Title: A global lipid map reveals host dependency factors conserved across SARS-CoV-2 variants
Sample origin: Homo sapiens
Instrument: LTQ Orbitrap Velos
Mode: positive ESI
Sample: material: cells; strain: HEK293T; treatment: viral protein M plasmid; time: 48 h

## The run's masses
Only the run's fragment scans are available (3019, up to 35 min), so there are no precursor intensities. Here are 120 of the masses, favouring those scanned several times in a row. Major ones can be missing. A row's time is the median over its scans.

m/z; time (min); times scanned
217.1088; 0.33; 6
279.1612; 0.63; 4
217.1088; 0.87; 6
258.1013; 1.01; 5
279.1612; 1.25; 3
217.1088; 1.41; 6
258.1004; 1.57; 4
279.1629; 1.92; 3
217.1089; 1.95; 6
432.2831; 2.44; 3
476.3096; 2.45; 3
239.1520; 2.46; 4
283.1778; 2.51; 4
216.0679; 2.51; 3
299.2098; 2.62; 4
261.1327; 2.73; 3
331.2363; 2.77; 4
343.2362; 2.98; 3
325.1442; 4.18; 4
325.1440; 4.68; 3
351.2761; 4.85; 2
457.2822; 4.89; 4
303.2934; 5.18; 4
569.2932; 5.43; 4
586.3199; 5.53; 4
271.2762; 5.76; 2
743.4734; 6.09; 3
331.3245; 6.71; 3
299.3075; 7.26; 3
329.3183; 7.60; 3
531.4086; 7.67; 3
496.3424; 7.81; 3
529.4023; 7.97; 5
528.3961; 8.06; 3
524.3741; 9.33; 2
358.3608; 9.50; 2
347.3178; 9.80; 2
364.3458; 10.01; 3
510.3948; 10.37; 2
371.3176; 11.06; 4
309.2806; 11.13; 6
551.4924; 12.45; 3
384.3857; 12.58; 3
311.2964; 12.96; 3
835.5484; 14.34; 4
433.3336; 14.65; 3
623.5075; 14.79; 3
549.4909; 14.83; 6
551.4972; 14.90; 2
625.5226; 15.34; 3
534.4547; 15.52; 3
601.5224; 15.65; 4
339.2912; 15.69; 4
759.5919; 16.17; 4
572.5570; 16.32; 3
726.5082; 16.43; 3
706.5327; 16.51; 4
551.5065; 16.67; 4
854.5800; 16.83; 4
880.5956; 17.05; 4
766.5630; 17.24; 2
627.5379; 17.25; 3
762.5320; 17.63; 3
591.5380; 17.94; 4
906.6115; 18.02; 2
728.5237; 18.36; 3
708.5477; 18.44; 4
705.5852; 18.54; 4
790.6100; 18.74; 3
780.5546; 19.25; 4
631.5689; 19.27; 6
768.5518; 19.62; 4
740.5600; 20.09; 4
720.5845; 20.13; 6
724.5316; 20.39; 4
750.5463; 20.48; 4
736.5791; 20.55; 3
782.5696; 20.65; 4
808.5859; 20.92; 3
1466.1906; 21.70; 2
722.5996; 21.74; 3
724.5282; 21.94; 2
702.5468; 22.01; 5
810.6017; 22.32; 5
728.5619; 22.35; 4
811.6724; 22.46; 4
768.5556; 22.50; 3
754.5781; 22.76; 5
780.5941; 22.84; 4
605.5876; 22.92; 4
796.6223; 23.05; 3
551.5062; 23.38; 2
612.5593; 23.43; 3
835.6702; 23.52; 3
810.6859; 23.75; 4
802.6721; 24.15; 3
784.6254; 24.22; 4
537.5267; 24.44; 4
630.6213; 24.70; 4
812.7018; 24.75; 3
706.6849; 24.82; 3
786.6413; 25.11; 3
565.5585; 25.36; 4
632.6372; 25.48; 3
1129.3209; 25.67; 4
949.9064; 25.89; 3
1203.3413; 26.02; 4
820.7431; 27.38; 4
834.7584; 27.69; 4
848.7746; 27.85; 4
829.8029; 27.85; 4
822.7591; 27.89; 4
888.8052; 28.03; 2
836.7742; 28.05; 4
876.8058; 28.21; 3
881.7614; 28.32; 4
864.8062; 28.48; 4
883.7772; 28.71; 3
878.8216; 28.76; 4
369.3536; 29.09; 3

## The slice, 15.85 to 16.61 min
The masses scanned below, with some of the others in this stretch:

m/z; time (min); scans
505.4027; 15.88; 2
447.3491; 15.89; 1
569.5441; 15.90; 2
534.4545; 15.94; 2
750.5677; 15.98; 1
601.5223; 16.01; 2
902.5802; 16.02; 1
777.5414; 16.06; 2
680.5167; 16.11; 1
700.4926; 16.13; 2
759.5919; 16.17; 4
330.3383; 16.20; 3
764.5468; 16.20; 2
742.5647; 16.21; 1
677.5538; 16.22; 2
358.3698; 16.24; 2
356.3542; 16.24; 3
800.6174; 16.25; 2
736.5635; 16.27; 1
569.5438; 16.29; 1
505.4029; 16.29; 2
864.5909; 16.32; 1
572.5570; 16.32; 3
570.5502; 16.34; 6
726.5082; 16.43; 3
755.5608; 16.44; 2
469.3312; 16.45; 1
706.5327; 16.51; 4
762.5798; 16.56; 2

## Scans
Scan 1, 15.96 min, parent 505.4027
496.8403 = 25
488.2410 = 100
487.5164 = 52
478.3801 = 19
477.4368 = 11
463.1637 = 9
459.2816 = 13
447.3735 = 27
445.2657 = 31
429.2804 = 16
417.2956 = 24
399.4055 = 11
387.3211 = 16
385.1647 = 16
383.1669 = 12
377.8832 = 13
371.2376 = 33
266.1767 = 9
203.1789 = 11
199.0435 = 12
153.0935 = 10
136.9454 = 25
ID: Ion formula probably C30H53N2O4+. A better scan would help confirm this. Some main peaks are unassigned, so the spectrum may be mixed.

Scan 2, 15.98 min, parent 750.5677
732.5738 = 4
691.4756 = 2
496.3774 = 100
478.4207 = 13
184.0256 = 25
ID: Ion formula probably C40H81NO9P+. A better scan would help confirm this. Confidence 0.70.
Peak assignments:
- m/z 184.0256 C7H6NO5+
- m/z 496.3774 C25H55NO6P+

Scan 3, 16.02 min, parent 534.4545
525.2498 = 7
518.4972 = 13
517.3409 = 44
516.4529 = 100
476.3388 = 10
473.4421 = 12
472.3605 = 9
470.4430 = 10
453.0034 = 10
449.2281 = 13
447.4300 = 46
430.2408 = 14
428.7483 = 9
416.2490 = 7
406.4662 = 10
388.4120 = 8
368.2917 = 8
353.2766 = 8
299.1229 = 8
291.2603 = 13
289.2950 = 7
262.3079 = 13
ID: Ion formula probably C33H60NO4+. Some main peaks are unassigned, so the spectrum may be mixed.

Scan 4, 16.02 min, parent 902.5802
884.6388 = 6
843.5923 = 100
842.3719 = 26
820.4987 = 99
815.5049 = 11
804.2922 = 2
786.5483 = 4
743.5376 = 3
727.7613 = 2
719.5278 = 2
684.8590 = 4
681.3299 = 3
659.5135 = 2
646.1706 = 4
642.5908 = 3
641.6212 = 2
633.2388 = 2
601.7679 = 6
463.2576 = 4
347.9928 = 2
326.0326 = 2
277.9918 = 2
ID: Ion formula probably C47H85NO13P+. A better scan would help confirm this.

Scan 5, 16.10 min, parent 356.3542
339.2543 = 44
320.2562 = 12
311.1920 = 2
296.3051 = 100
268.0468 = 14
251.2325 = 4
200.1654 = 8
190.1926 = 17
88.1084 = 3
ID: Ion formula probably C22H46NO2+.

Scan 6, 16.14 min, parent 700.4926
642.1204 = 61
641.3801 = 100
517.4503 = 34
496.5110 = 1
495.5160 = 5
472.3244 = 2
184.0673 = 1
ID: Ion formula probably C36H72NNaO8P+. A better scan would help confirm this. Some main peaks are unassigned, so the spectrum may be mixed.

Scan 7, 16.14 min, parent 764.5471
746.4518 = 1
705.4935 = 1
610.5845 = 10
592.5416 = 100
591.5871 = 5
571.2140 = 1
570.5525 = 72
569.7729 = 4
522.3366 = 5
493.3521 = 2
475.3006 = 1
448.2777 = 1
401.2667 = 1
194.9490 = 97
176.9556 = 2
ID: Ion formula probably C40H79NO10P+. A better scan would help confirm this.

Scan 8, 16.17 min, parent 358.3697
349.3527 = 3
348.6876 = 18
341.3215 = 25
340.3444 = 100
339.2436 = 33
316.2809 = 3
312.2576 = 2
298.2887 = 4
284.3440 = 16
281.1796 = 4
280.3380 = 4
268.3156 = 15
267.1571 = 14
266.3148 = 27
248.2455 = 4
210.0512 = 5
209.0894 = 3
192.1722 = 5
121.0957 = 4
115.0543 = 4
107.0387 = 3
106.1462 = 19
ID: Ion formula probably C22H48NO2+.

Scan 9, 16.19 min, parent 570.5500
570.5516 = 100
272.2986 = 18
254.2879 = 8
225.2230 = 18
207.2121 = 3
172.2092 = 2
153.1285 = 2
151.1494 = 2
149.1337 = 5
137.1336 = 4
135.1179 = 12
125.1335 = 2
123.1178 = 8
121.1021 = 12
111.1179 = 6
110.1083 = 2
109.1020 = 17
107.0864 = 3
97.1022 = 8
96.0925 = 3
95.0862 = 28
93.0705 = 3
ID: By mass alone: 153.1285 C10H17O+, 151.1494 C11H19+, 149.1337 C11H17+, 137.1336 C10H17+, 135.1179 C10H15+, 125.1335 C9H17+, 123.1178 C9H15+, 121.1021 C9H13+, 111.1179 C8H15+, 109.1020 C8H13+, 107.0864 C8H11+, 97.1022 C7H13+, 95.0862 C7H11+, 93.0705 C7H9+. Formula: undetermined. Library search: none.

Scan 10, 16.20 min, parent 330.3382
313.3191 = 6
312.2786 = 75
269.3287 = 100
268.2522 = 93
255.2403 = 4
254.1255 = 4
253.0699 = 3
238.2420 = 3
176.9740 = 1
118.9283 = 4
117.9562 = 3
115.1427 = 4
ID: Ion formula probably C20H44NO2+. Some main peaks are unassigned, so the spectrum may be mixed.

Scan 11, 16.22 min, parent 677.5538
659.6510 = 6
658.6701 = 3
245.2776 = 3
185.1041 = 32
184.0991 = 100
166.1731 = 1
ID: Ion formula probably C45H73O4+. A better scan would help confirm this. Some main peaks are unassigned, so the spectrum may be mixed.

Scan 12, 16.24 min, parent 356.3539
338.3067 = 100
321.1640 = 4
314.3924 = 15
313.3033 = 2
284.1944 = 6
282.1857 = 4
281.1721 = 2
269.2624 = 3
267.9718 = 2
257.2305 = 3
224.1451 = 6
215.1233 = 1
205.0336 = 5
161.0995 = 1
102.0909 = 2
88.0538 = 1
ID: Ion formula probably C22H46NO2+. Some main peaks are unassigned, so the spectrum may be mixed.

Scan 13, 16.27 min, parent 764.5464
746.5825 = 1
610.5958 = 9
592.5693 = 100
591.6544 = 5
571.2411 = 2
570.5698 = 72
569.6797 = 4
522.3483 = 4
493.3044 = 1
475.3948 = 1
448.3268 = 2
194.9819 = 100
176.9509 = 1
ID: Ion formula probably C40H79NO10P+. A better scan would help confirm this.

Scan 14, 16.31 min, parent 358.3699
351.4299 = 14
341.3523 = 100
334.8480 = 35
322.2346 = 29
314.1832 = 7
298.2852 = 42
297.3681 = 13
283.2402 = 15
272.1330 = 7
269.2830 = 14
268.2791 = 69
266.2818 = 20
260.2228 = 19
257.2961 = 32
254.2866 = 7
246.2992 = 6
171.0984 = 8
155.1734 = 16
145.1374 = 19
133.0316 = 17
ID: Ion formula probably C22H48NO2+.

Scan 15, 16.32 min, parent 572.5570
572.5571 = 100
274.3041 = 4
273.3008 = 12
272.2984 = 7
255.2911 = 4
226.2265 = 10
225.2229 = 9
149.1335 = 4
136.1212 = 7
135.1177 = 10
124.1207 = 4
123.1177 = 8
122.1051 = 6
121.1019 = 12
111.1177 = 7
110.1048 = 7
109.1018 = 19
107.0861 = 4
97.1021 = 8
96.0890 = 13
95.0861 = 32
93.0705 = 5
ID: By mass alone: 149.1335 C11H17+, 135.1177 C10H15+, 123.1177 C9H15+, 121.1019 C9H13+, 111.1177 C8H15+, 109.1018 C8H13+, 107.0861 C8H11+, 97.1021 C7H13+, 95.0861 C7H11+, 93.0705 C7H9+. Formula: undetermined. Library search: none.

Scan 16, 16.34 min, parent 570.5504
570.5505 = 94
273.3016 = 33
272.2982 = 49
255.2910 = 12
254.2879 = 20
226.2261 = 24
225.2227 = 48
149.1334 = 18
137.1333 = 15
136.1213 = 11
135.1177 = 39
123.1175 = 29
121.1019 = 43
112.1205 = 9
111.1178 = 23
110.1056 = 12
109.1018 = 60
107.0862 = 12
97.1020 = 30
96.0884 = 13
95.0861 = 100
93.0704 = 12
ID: By mass alone: 149.1334 C11H17+, 137.1333 C10H17+, 135.1177 C10H15+, 123.1175 C9H15+, 121.1019 C9H13+, 111.1178 C8H15+, 109.1018 C8H13+, 107.0862 C8H11+, 97.1020 C7H13+, 95.0861 C7H11+, 93.0704 C7H9+. Formula: undetermined. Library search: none.

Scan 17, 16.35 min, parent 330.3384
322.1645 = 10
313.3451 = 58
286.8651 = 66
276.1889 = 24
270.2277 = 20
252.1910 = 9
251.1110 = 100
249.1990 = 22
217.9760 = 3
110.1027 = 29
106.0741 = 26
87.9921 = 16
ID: Composition C20H44NO2+; not identified further. Some main peaks are unassigned, so the spectrum may be mixed.

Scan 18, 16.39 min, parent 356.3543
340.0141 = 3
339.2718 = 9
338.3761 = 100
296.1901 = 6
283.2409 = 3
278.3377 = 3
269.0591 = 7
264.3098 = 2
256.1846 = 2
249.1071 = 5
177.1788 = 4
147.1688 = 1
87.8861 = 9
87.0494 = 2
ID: Ion formula probably C22H46NO2+. Some main peaks are unassigned, so the spectrum may be mixed.

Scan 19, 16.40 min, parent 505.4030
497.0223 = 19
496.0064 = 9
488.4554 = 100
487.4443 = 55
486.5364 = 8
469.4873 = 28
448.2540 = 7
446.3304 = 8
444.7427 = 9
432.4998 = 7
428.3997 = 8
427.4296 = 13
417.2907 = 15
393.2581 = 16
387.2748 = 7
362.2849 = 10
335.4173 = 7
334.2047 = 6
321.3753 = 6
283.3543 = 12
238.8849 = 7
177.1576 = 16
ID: Ion formula probably C30H53N2O4+. A better scan would help confirm this. Some main peaks are unassigned, so the spectrum may be mixed.

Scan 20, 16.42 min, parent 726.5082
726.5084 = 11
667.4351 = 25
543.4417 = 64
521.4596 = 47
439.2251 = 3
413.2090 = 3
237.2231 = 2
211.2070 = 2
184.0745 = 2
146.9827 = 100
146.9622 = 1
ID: Ion C38H74NNaO8P+, likely [M+Na]+ of C38H74NO8P; structure open. Confidence 0.87.
Peak assignments:
- m/z 146.9827 C2H5NaO4P+
- m/z 521.4596 C33H61O4+
- m/z 543.4417 C33H60NaO4+ (loss of C5H14NO4P)
- m/z 667.4351 C35H65NaO8P+ (loss of C3H9N)
- m/z 726.5084 C38H74NNaO8P+ precursor

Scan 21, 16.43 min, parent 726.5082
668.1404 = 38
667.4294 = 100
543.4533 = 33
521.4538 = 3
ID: Ion formula probably C38H74NNaO8P+.

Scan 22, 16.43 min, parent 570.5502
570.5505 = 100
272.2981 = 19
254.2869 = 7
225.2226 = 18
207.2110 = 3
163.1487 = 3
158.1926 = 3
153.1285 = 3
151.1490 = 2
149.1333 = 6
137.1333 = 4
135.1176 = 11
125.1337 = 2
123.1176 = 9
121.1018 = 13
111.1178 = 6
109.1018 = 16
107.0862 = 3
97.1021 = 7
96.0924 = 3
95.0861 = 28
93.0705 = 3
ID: Ion formula probably C35H72NO4+. A better scan would help confirm this. Confidence 0.60.
Peak assignments:
- m/z 93.0705 C7H9+
- m/z 95.0861 C7H11+
- m/z 97.1021 C7H13+
- m/z 107.0862 C8H11+
- m/z 109.1018 C8H13+
- m/z 111.1178 C8H15+
- m/z 121.1018 C9H13+
- m/z 123.1176 C9H15+
- m/z 125.1337 C9H17+
- m/z 135.1176 C10H15+
- m/z 137.1333 C10H17+
- m/z 149.1333 C11H17+
- m/z 151.1490 C11H19+
- m/z 153.1285 C10H17O+
- m/z 163.1487 C12H19+
- m/z 207.2110 C15H27+
- m/z 225.2226 C15H29O+
- m/z 570.5505 C35H72NO4+ precursor

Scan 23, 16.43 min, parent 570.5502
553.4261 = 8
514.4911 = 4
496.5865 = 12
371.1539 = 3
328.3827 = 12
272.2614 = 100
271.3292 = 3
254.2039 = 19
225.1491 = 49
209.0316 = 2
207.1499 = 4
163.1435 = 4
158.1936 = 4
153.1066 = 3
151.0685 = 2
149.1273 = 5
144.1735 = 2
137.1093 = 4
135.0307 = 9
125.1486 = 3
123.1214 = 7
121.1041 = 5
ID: Ion formula probably C35H72NO4+. A better scan would help confirm this. Some main peaks are unassigned, so the spectrum may be mixed.

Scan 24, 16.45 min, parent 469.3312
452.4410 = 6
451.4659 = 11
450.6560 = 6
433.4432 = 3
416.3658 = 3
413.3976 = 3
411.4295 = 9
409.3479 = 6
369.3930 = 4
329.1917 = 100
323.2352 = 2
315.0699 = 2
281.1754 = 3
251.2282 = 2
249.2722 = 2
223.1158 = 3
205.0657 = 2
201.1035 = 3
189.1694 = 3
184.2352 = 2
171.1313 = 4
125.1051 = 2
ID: Ion formula probably C28H46NaO4+. A better scan would help confirm this. Some main peaks are unassigned, so the spectrum may be mixed.

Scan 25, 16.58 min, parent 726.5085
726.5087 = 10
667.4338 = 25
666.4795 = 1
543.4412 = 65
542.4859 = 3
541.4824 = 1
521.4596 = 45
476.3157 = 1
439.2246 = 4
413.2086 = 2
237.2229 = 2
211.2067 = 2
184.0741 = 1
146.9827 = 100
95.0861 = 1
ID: Ion C38H74NNaO8P+, likely [M+Na]+ of C38H74NO8P; structure open. Confidence 0.87.
Peak assignments:
- m/z 146.9827 C2H5NaO4P+
- m/z 521.4596 C33H61O4+
- m/z 543.4412 C33H60NaO4+ (loss of C5H14NO4P)
- m/z 667.4338 C35H65NaO8P+ (loss of C3H9N)
- m/z 726.5087 C38H74NNaO8P+ precursor

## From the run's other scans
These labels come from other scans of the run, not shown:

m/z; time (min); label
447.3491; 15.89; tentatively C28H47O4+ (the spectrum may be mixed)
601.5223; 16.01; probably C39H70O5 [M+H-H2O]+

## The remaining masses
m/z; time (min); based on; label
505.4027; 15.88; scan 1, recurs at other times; tentatively C30H53N2O4+ (the spectrum may be mixed) (perhaps background, or a peak's tail)
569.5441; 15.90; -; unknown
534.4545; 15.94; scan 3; tentatively C33H60NO4+ (the spectrum may be mixed)
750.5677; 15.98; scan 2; tentatively C40H81NO9P+
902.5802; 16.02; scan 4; tentatively C47H85NO13P+
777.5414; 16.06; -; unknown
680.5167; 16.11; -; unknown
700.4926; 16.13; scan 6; tentatively C36H72NNaO8P+ (the spectrum may be mixed)
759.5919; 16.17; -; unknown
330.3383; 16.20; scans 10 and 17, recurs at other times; tentatively C20H44NO2+ (the spectrum may be mixed) (perhaps background, or a peak's tail)
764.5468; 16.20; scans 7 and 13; tentatively C40H79NO10P+
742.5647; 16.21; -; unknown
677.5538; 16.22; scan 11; tentatively C45H73O4+ (the spectrum may be mixed)
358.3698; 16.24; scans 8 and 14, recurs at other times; tentatively C22H48NO2+ (perhaps background, or a peak's tail)
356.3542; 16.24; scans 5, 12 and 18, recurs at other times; tentatively C22H46NO2+ (perhaps background, or a peak's tail)
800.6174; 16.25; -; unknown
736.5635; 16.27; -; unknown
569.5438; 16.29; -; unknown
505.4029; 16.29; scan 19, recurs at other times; tentatively C30H53N2O4+ (the spectrum may be mixed) (perhaps background, or a peak's tail)
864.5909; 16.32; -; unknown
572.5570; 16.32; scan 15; unknown
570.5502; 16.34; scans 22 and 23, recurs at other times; tentatively C35H72NO4+ (perhaps background, or a peak's tail)
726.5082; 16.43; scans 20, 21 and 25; probably C38H74NO8P [M+Na]+
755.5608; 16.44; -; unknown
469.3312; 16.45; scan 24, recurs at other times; tentatively C28H46NaO4+ (the spectrum may be mixed) (perhaps background, or a peak's tail)
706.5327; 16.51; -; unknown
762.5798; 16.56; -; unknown